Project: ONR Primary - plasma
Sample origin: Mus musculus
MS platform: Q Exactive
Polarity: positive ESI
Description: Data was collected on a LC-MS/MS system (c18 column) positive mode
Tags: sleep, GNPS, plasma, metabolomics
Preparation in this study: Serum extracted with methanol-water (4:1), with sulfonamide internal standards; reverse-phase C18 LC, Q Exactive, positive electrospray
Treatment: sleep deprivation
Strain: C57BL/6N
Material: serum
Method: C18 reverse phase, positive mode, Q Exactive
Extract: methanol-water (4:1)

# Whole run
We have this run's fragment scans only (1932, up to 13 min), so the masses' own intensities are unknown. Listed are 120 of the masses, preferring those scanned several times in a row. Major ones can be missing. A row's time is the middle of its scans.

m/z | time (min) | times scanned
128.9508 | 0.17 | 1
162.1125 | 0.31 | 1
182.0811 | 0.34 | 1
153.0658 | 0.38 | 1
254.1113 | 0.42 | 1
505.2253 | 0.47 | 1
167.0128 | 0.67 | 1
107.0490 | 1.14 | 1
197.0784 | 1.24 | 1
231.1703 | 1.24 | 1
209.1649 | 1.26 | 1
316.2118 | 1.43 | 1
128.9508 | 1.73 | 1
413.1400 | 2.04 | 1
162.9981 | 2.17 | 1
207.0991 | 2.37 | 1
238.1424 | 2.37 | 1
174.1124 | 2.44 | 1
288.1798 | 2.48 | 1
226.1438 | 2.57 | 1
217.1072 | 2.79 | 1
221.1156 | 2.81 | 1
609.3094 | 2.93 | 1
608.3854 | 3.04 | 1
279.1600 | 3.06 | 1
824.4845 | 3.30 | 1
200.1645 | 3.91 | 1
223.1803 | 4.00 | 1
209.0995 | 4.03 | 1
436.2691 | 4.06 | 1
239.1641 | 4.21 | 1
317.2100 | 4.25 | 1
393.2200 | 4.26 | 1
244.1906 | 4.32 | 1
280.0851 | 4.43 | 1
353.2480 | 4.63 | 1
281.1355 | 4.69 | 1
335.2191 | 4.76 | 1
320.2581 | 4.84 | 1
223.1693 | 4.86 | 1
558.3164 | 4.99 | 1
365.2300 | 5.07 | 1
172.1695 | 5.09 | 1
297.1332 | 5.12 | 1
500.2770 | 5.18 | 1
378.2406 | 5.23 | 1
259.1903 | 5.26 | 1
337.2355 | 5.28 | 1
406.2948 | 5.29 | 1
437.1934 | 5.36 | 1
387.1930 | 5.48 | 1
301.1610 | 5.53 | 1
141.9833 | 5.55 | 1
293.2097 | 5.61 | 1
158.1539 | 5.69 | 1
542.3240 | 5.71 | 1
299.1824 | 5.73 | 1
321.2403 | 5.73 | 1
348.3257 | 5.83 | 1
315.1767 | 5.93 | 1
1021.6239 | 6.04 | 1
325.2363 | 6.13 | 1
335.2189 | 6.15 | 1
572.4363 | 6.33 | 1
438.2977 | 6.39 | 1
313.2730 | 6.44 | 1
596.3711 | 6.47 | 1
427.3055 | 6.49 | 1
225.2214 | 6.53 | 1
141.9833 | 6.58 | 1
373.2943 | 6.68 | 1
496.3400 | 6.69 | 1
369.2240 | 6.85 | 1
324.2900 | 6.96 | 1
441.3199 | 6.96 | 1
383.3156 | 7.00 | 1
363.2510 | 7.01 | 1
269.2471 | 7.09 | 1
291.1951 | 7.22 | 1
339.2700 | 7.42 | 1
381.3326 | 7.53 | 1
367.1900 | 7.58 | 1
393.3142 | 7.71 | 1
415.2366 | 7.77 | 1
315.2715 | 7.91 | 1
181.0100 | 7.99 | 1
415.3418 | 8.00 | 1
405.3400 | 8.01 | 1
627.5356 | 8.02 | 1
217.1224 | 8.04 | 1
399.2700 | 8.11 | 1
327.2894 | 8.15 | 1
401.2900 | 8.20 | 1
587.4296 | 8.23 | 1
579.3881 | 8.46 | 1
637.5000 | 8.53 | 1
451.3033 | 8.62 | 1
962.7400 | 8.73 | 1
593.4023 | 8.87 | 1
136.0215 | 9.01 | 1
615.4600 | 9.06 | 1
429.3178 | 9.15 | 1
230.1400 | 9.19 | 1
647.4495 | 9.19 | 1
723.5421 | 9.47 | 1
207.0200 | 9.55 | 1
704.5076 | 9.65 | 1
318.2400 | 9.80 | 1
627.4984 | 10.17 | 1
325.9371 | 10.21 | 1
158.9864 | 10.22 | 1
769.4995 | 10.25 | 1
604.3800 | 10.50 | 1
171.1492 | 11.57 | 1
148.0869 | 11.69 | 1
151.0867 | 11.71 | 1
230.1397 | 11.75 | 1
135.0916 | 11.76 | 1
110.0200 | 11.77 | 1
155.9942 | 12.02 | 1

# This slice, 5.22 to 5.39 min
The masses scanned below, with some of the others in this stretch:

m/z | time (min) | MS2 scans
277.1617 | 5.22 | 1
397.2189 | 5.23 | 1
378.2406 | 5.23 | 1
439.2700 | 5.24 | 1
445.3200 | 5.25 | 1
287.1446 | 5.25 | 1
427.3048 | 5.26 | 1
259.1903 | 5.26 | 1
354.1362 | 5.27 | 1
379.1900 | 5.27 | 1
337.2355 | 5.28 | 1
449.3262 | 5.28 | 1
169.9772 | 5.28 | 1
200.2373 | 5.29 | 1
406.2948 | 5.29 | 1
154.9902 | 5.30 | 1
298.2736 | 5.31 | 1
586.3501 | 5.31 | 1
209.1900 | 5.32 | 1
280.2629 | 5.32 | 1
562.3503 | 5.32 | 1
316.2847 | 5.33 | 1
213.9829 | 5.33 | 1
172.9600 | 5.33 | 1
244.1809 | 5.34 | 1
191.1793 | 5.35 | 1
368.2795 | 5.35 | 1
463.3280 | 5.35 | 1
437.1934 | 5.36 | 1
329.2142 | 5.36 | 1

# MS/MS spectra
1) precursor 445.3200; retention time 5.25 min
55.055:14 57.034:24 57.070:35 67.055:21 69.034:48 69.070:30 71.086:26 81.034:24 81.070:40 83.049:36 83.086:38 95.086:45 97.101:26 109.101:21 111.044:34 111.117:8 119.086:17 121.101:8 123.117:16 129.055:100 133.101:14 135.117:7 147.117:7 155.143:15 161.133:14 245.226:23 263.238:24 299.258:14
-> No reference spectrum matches. Formula candidates: C22H45N4O3S+ 0.09. Low-mass fragments fit 161.133 C12H17+, 155.143 C10H19O+, 147.117 C11H15+, 135.117 C10H15+, 133.101 C10H13+, 129.055 C6H9O3+, 123.117 C9H15+, 121.101 C9H13+, 119.086 C9H11+, 111.117 C8H15+, 111.044 C6H7O2+, 109.101 C8H13+, 97.101 C7H13+, 95.086 C7H11+, 83.086 C6H11+, 83.049 C5H7O+, 81.070 C6H9+, 81.034 C5H5O+, 71.086 C5H11+, 69.070 C5H9+, 69.034 C4H5O+, 67.055 C5H7+, 57.070 C4H9+, 57.034 C3H5O+, 55.055 C4H7+.

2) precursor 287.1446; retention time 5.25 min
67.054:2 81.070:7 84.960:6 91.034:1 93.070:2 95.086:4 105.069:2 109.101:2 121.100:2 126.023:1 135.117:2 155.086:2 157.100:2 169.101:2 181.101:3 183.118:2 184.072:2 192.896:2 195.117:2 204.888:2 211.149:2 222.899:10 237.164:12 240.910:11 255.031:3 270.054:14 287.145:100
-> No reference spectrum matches. No formula scored well. Low-mass fragments fit 169.101 C13H13+, 155.086 C12H11+, 135.117 C10H15+, 109.101 C8H13+, 105.069 C8H9+, 95.086 C7H11+, 93.070 C7H9+, 81.070 C6H9+, 67.054 C5H7+.

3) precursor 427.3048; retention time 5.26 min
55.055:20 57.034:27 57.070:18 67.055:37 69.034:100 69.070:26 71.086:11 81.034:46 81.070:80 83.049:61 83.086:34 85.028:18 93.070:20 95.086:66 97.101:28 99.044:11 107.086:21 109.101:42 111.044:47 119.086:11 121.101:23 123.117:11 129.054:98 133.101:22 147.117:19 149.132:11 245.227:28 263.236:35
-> Composition C24H43O6+; not identified further.
Candidates, with the chance of each: CCCCCC=CCC=CCCCCCCCC(=O)OC(CO)C1OCC(O)C1O as [M+H]+: 0.09; CCCCCCC(O)CC=CCCCCCCCC(=O)OC(CO)C1OCC(O)C1O as [M+H-H2O]+: 0.04; other: 0.87
Fragment ions: m/z 55.055 C4H7+; m/z 57.034 C3H5O+; m/z 57.070 C4H9+; m/z 67.055 C5H7+; m/z 69.034 C4H5O+; m/z 69.070 C5H9+; m/z 71.086 C5H11+; m/z 81.034 C5H5O+; m/z 81.070 C6H9+; m/z 83.049 C5H7O+; m/z 83.086 C6H11+; m/z 85.028 C4H5O2+; m/z 93.070 C7H9+; m/z 95.086 C7H11+; m/z 97.101 C7H13+; m/z 99.044 C5H7O2+; m/z 107.086 C8H11+; m/z 109.101 C8H13+; m/z 111.044 C6H7O2+; m/z 119.086 C9H11+; m/z 121.101 C9H13+; m/z 123.117 C9H15+; m/z 129.054 C6H9O3+; m/z 133.101 C10H13+; m/z 147.117 C11H15+; m/z 149.132 C11H17+; m/z 245.227 C18H29+; m/z 263.236 C18H31O+

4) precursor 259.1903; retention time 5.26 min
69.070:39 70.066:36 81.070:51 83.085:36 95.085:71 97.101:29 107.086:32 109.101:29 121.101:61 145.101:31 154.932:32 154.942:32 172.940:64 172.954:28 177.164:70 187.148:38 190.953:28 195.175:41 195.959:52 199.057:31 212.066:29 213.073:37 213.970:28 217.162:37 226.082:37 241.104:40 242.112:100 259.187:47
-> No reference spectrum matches. No formula scored well. Losses from the precursor: CH2O2 + H2O to 195.175. Low-mass fragments fit 109.101 C8H13+, 97.101 C7H13+, 95.085 C7H11+, 83.085 C6H11+, 81.070 C6H9+, 70.066 C4H8N+, 69.070 C5H9+. Often a marker: 70.066 (proline immonium); isomers are possible.

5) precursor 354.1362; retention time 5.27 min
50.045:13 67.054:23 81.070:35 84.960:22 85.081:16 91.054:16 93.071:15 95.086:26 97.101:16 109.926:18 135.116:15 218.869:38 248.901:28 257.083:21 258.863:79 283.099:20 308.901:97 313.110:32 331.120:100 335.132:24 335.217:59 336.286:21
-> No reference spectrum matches. No formula scored well. Low-mass fragments fit 135.116 C10H15+, 97.101 C7H13+, 95.086 C7H11+, 91.054 C7H7+, 81.070 C6H9+, 67.054 C5H7+. Often a marker: 91.054 (benzyl or tropylium); isomers are possible.

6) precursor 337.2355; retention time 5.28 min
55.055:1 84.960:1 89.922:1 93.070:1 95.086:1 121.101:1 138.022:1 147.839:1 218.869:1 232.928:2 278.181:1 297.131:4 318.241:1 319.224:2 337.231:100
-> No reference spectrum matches. No formula scored well. Losses from the precursor: H2O to 319.224. Low-mass fragments fit 121.101 C9H13+, 95.086 C7H11+, 93.070 C7H9+.

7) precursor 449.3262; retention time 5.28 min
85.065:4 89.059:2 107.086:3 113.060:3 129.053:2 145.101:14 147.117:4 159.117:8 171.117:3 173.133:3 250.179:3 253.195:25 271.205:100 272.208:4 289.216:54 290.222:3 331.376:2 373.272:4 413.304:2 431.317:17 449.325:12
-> Composition C27H45O5+; not identified further.
Fragment ions: m/z 145.101 C11H13+; m/z 147.117 C11H15+; m/z 159.117 C12H15+; m/z 271.205 C19H27O+; m/z 289.216 C19H29O2+; m/z 431.317 C27H43O4+ (loss of H2O); m/z 449.325 C27H45O5+ precursor

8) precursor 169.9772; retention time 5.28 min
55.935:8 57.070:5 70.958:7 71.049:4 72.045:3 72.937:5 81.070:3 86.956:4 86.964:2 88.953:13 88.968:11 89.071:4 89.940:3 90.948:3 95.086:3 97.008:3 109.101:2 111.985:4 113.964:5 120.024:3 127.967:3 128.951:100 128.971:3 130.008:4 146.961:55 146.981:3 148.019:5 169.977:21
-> Likely inorganic or metal-containing ion.

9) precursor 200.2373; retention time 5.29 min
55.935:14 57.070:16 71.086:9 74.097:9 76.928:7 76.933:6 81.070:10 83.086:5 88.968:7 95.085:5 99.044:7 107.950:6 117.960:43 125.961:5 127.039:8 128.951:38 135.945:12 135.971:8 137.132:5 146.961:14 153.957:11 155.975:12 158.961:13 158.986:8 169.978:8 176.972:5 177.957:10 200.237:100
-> Best ion formula, uncertain: C13H30N+. Some main peaks are unassigned, so the spectrum may be mixed.

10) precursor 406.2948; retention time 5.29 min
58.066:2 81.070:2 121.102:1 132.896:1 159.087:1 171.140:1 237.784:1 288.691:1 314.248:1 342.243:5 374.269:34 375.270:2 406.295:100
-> Ion C24H40NO4+, likely [M+H]+ of C24H39NO4; structure open. Class: Prenol lipids.
Candidates for C24H39NO4 [M+H]+, with the chance of each: CCN1CC2(C)CCC(OC)C34C5CC6C(OC)CC(OC)(C(CC23)C14)C5C6O: 0.14; other: 0.86
Fragment ions: m/z 58.066 C3H8N+; m/z 81.070 C6H9+; m/z 314.248 C21H32NO+ (loss of C3H8O3); m/z 342.243 C22H32NO2+; m/z 374.269 C23H36NO3+ (loss of CH4O); m/z 406.295 C24H40NO4+ precursor

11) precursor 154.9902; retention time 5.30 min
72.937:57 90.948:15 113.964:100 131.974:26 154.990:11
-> Likely inorganic or metal-containing ion.

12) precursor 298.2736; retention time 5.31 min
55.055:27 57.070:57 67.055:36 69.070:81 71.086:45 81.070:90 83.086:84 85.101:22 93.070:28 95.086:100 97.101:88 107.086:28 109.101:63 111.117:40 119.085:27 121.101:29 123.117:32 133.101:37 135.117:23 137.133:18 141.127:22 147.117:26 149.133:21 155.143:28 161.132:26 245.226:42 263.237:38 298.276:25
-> Composition C18H36NO2+; not identified further.
Fragment ions: m/z 55.055 C4H7+; m/z 57.070 C4H9+; m/z 67.055 C5H7+; m/z 69.070 C5H9+; m/z 71.086 C5H11+; m/z 81.070 C6H9+; m/z 83.086 C6H11+; m/z 85.101 C6H13+; m/z 93.070 C7H9+; m/z 95.086 C7H11+; m/z 97.101 C7H13+; m/z 107.086 C8H11+; m/z 109.101 C8H13+; m/z 111.117 C8H15+; m/z 119.085 C9H11+; m/z 121.101 C9H13+; m/z 123.117 C9H15+; m/z 133.101 C10H13+; m/z 135.117 C10H15+; m/z 137.133 C10H17+; m/z 141.127 C9H17O+; m/z 147.117 C11H15+; m/z 149.133 C11H17+; m/z 155.143 C10H19O+; m/z 161.132 C12H17+; m/z 245.226 C18H29+ (loss of 2 H2O + NH3); m/z 263.237 C18H31O+ (loss of H2O + NH3); m/z 298.276 C18H36NO2+ precursor

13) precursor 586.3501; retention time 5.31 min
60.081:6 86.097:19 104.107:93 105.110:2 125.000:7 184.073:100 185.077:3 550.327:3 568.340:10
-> Lipid PC 22:4 (C30H52NO8P, [M+H]+); chains and positions are not fixed.
Fragment ions: m/z 60.081 C3H10N+; m/z 86.097 C5H12N+; m/z 104.107 C5H14NO+; m/z 125.000 C2H6O4P+; m/z 184.073 C5H15NO4P+; m/z 568.340 C30H51NO7P+ (loss of H2O)

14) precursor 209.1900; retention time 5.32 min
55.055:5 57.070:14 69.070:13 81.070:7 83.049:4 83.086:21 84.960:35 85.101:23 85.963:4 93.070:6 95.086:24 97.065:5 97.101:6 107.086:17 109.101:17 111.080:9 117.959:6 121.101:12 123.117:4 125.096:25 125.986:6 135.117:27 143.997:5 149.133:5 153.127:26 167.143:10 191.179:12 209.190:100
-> Composition C14H25O+; not identified further.
Fragment ions: m/z 55.055 C4H7+; m/z 57.070 C4H9+; m/z 69.070 C5H9+; m/z 81.070 C6H9+; m/z 83.049 C5H7O+; m/z 83.086 C6H11+; m/z 85.101 C6H13+; m/z 93.070 C7H9+; m/z 95.086 C7H11+; m/z 97.065 C6H9O+; m/z 97.101 C7H13+; m/z 107.086 C8H11+; m/z 109.101 C8H13+; m/z 111.080 C7H11O+ (loss of C7H14); m/z 121.101 C9H13+ (loss of C5H12O); m/z 123.117 C9H15+ (loss of C5H10O); m/z 125.096 C8H13O+ (loss of C6H12); m/z 135.117 C10H15+ (loss of C4H10O); m/z 149.133 C11H17+ (loss of C3H8O); m/z 153.127 C10H17O+ (loss of C4H8); m/z 167.143 C11H19O+ (loss of C3H6); m/z 191.179 C14H23+ (loss of H2O); m/z 209.190 C14H25O+ precursor

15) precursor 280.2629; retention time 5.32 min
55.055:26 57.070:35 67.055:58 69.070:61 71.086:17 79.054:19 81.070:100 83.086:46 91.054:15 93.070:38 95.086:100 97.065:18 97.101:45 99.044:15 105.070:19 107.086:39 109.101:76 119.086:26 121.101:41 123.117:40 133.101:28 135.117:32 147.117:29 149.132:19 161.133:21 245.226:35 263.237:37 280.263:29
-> Composition C18H34NO+; not identified further. Class: Fatty Acyls.
Fragment ions: m/z 55.055 C4H7+; m/z 57.070 C4H9+; m/z 67.055 C5H7+; m/z 69.070 C5H9+; m/z 71.086 C5H11+; m/z 79.054 C6H7+; m/z 81.070 C6H9+; m/z 83.086 C6H11+; m/z 91.054 C7H7+; m/z 93.070 C7H9+; m/z 95.086 C7H11+; m/z 97.065 C6H9O+; m/z 97.101 C7H13+; m/z 105.070 C8H9+; m/z 107.086 C8H11+; m/z 109.101 C8H13+; m/z 119.086 C9H11+; m/z 121.101 C9H13+; m/z 123.117 C9H15+; m/z 133.101 C10H13+; m/z 135.117 C10H15+; m/z 147.117 C11H15+; m/z 149.132 C11H17+; m/z 245.226 C18H29+ (loss of H2O + NH3); m/z 263.237 C18H31O+ (loss of NH3); m/z 280.263 C18H34NO+ precursor

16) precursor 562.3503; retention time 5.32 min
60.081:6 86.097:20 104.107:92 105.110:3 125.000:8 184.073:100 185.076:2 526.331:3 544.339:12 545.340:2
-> Likely the lipid PC 20:2 (C28H52NO8P, [M+H]+).
Fragment ions: m/z 60.081 C3H10N+; m/z 86.097 C5H12N+; m/z 104.107 C5H14NO+; m/z 125.000 C2H6O4P+; m/z 184.073 C5H15NO4P+; m/z 544.339 C28H51NO7P+ (loss of H2O)

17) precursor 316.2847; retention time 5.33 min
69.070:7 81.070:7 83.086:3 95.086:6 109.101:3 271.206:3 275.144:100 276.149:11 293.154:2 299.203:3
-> Best ion formula, uncertain: C18H38NO3+. Some main peaks are unassigned, so the spectrum may be mixed.

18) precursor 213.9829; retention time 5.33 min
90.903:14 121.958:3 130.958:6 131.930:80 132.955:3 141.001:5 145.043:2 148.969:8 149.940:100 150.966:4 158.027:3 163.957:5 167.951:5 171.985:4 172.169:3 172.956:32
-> Likely inorganic or metal-containing ion.

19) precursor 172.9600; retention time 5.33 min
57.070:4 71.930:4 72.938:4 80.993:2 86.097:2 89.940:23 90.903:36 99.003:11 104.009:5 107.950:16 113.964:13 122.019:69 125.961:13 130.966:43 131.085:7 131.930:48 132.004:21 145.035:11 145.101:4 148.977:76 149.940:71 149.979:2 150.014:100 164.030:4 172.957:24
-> Likely inorganic or metal-containing ion.

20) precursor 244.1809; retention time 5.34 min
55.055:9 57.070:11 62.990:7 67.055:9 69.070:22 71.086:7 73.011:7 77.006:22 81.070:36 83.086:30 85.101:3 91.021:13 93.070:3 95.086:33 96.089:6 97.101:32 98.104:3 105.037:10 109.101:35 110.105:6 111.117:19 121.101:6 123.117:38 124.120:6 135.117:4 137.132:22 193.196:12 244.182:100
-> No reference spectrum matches. Formula candidates: C15H22N3+ 0.44. Low-mass fragments fit 137.132 C10H17+, 135.117 C10H15+, 123.117 C9H15+, 121.101 C9H13+, 111.117 C8H15+, 109.101 C8H13+, 97.101 C7H13+, 95.086 C7H11+, 93.070 C7H9+, 85.101 C6H13+, 83.086 C6H11+, 81.070 C6H9+, 71.086 C5H11+, 69.070 C5H9+, 67.055 C5H7+, 57.070 C4H9+, 55.055 C4H7+.

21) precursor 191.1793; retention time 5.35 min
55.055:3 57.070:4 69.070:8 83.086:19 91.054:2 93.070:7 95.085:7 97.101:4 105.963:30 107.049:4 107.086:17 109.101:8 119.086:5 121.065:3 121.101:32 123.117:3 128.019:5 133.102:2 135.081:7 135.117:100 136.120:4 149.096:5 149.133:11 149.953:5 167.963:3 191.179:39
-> Composition C14H23+; not identified further.
Fragment ions: m/z 69.070 C5H9+; m/z 83.086 C6H11+; m/z 93.070 C7H9+ (loss of C7H14); m/z 95.085 C7H11+ (loss of C7H12); m/z 107.086 C8H11+ (loss of C6H12); m/z 109.101 C8H13+ (loss of C6H10); m/z 119.086 C9H11+ (loss of C5H12); m/z 121.101 C9H13+ (loss of C5H10); m/z 135.117 C10H15+ (loss of C4H8); m/z 149.133 C11H17+ (loss of C3H6); m/z 191.179 C14H23+ precursor

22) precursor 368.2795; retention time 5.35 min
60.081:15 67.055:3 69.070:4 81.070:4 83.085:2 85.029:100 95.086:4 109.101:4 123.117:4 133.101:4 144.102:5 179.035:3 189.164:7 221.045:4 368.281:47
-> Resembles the [M+H]+ spectrum of CAR 18:2 (m/z 424.3421); the precursor differs by -C4H8. Formula C21H37NO4, [M+H]+. Suggests C4H8 fewer (shorter chain). The scaffold is a hypothesis.
Fragment ions: m/z 60.081 C3H10N+; m/z 67.055 C5H7+; m/z 69.070 C5H9+; m/z 81.070 C6H9+; m/z 83.085 C6H11+; m/z 85.029 C4H5O2+; m/z 95.086 C7H11+; m/z 109.101 C8H13+; m/z 123.117 C9H15+; m/z 144.102 C7H14NO2+; m/z 189.164 C14H21+; m/z 368.281 C21H38NO4+ precursor

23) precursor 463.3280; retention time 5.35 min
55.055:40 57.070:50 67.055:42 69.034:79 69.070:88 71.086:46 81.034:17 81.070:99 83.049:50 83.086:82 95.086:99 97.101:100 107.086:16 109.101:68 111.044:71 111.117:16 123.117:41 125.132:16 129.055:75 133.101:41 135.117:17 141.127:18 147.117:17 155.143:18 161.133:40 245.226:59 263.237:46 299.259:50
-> Ion C24H47O8+, likely [M+H]+ of C24H46O8; structure open.
Candidates for C24H46O8 [M+H]+, with the chance of each: CCCCCCCCC1OC1CCCCCCCC(=O)OCC(O)C(O)C(O)C(O)CO: 0.09; CCCCCCCCC(O)C(O)CCCCCCCC(=O)OCC(O)C1OCC(O)C1O (in silico): 0.07; other: 0.84
Fragment ions: m/z 55.055 C4H7+; m/z 57.070 C4H9+; m/z 67.055 C5H7+; m/z 69.034 C4H5O+; m/z 69.070 C5H9+; m/z 71.086 C5H11+; m/z 81.034 C5H5O+; m/z 81.070 C6H9+; m/z 83.049 C5H7O+; m/z 83.086 C6H11+; m/z 95.086 C7H11+; m/z 97.101 C7H13+; m/z 107.086 C8H11+; m/z 109.101 C8H13+; m/z 111.044 C6H7O2+; m/z 111.117 C8H15+; m/z 123.117 C9H15+; m/z 125.132 C9H17+; m/z 129.055 C6H9O3+; m/z 133.101 C10H13+; m/z 135.117 C10H15+; m/z 141.127 C9H17O+; m/z 147.117 C11H15+; m/z 155.143 C10H19O+; m/z 161.133 C12H17+; m/z 245.226 C18H29+; m/z 299.259 C18H35O3+

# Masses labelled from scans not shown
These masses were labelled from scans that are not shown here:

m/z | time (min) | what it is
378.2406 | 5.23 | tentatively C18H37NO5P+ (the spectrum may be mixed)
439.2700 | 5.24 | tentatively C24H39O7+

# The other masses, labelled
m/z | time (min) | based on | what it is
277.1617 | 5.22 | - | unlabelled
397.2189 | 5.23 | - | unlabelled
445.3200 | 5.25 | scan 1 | unlabelled
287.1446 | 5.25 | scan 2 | unlabelled
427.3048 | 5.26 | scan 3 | C24H43O6+
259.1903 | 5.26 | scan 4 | unlabelled
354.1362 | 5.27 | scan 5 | unlabelled
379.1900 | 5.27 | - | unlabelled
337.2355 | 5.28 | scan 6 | unlabelled
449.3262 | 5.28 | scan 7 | C27H45O5+
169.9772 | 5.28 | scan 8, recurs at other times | probably an inorganic or metal-containing ion (perhaps background, or a peak's tail)
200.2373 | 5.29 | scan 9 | tentatively C13H30N+ (the spectrum may be mixed)
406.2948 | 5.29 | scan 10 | probably C24H39NO4 [M+H]+
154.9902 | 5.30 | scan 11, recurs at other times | probably an inorganic or metal-containing ion (perhaps background, or a peak's tail)
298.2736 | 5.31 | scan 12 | C18H36NO2+
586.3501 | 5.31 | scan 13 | PC 22:4, C30H52NO8P [M+H]+
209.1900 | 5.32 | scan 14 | C14H25O+
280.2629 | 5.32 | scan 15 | C18H34NO+
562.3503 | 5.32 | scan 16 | likely PC 20:2, C28H52NO8P [M+H]+
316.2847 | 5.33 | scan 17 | tentatively C18H38NO3+ (the spectrum may be mixed)
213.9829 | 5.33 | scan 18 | probably an inorganic or metal-containing ion
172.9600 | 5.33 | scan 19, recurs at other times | probably an inorganic or metal-containing ion (perhaps background, or a peak's tail)
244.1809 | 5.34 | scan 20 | unlabelled
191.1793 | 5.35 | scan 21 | C14H23+
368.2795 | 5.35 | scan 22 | probably C21H37NO4 [M+H]+
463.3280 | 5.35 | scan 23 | probably C24H46O8 [M+H]+
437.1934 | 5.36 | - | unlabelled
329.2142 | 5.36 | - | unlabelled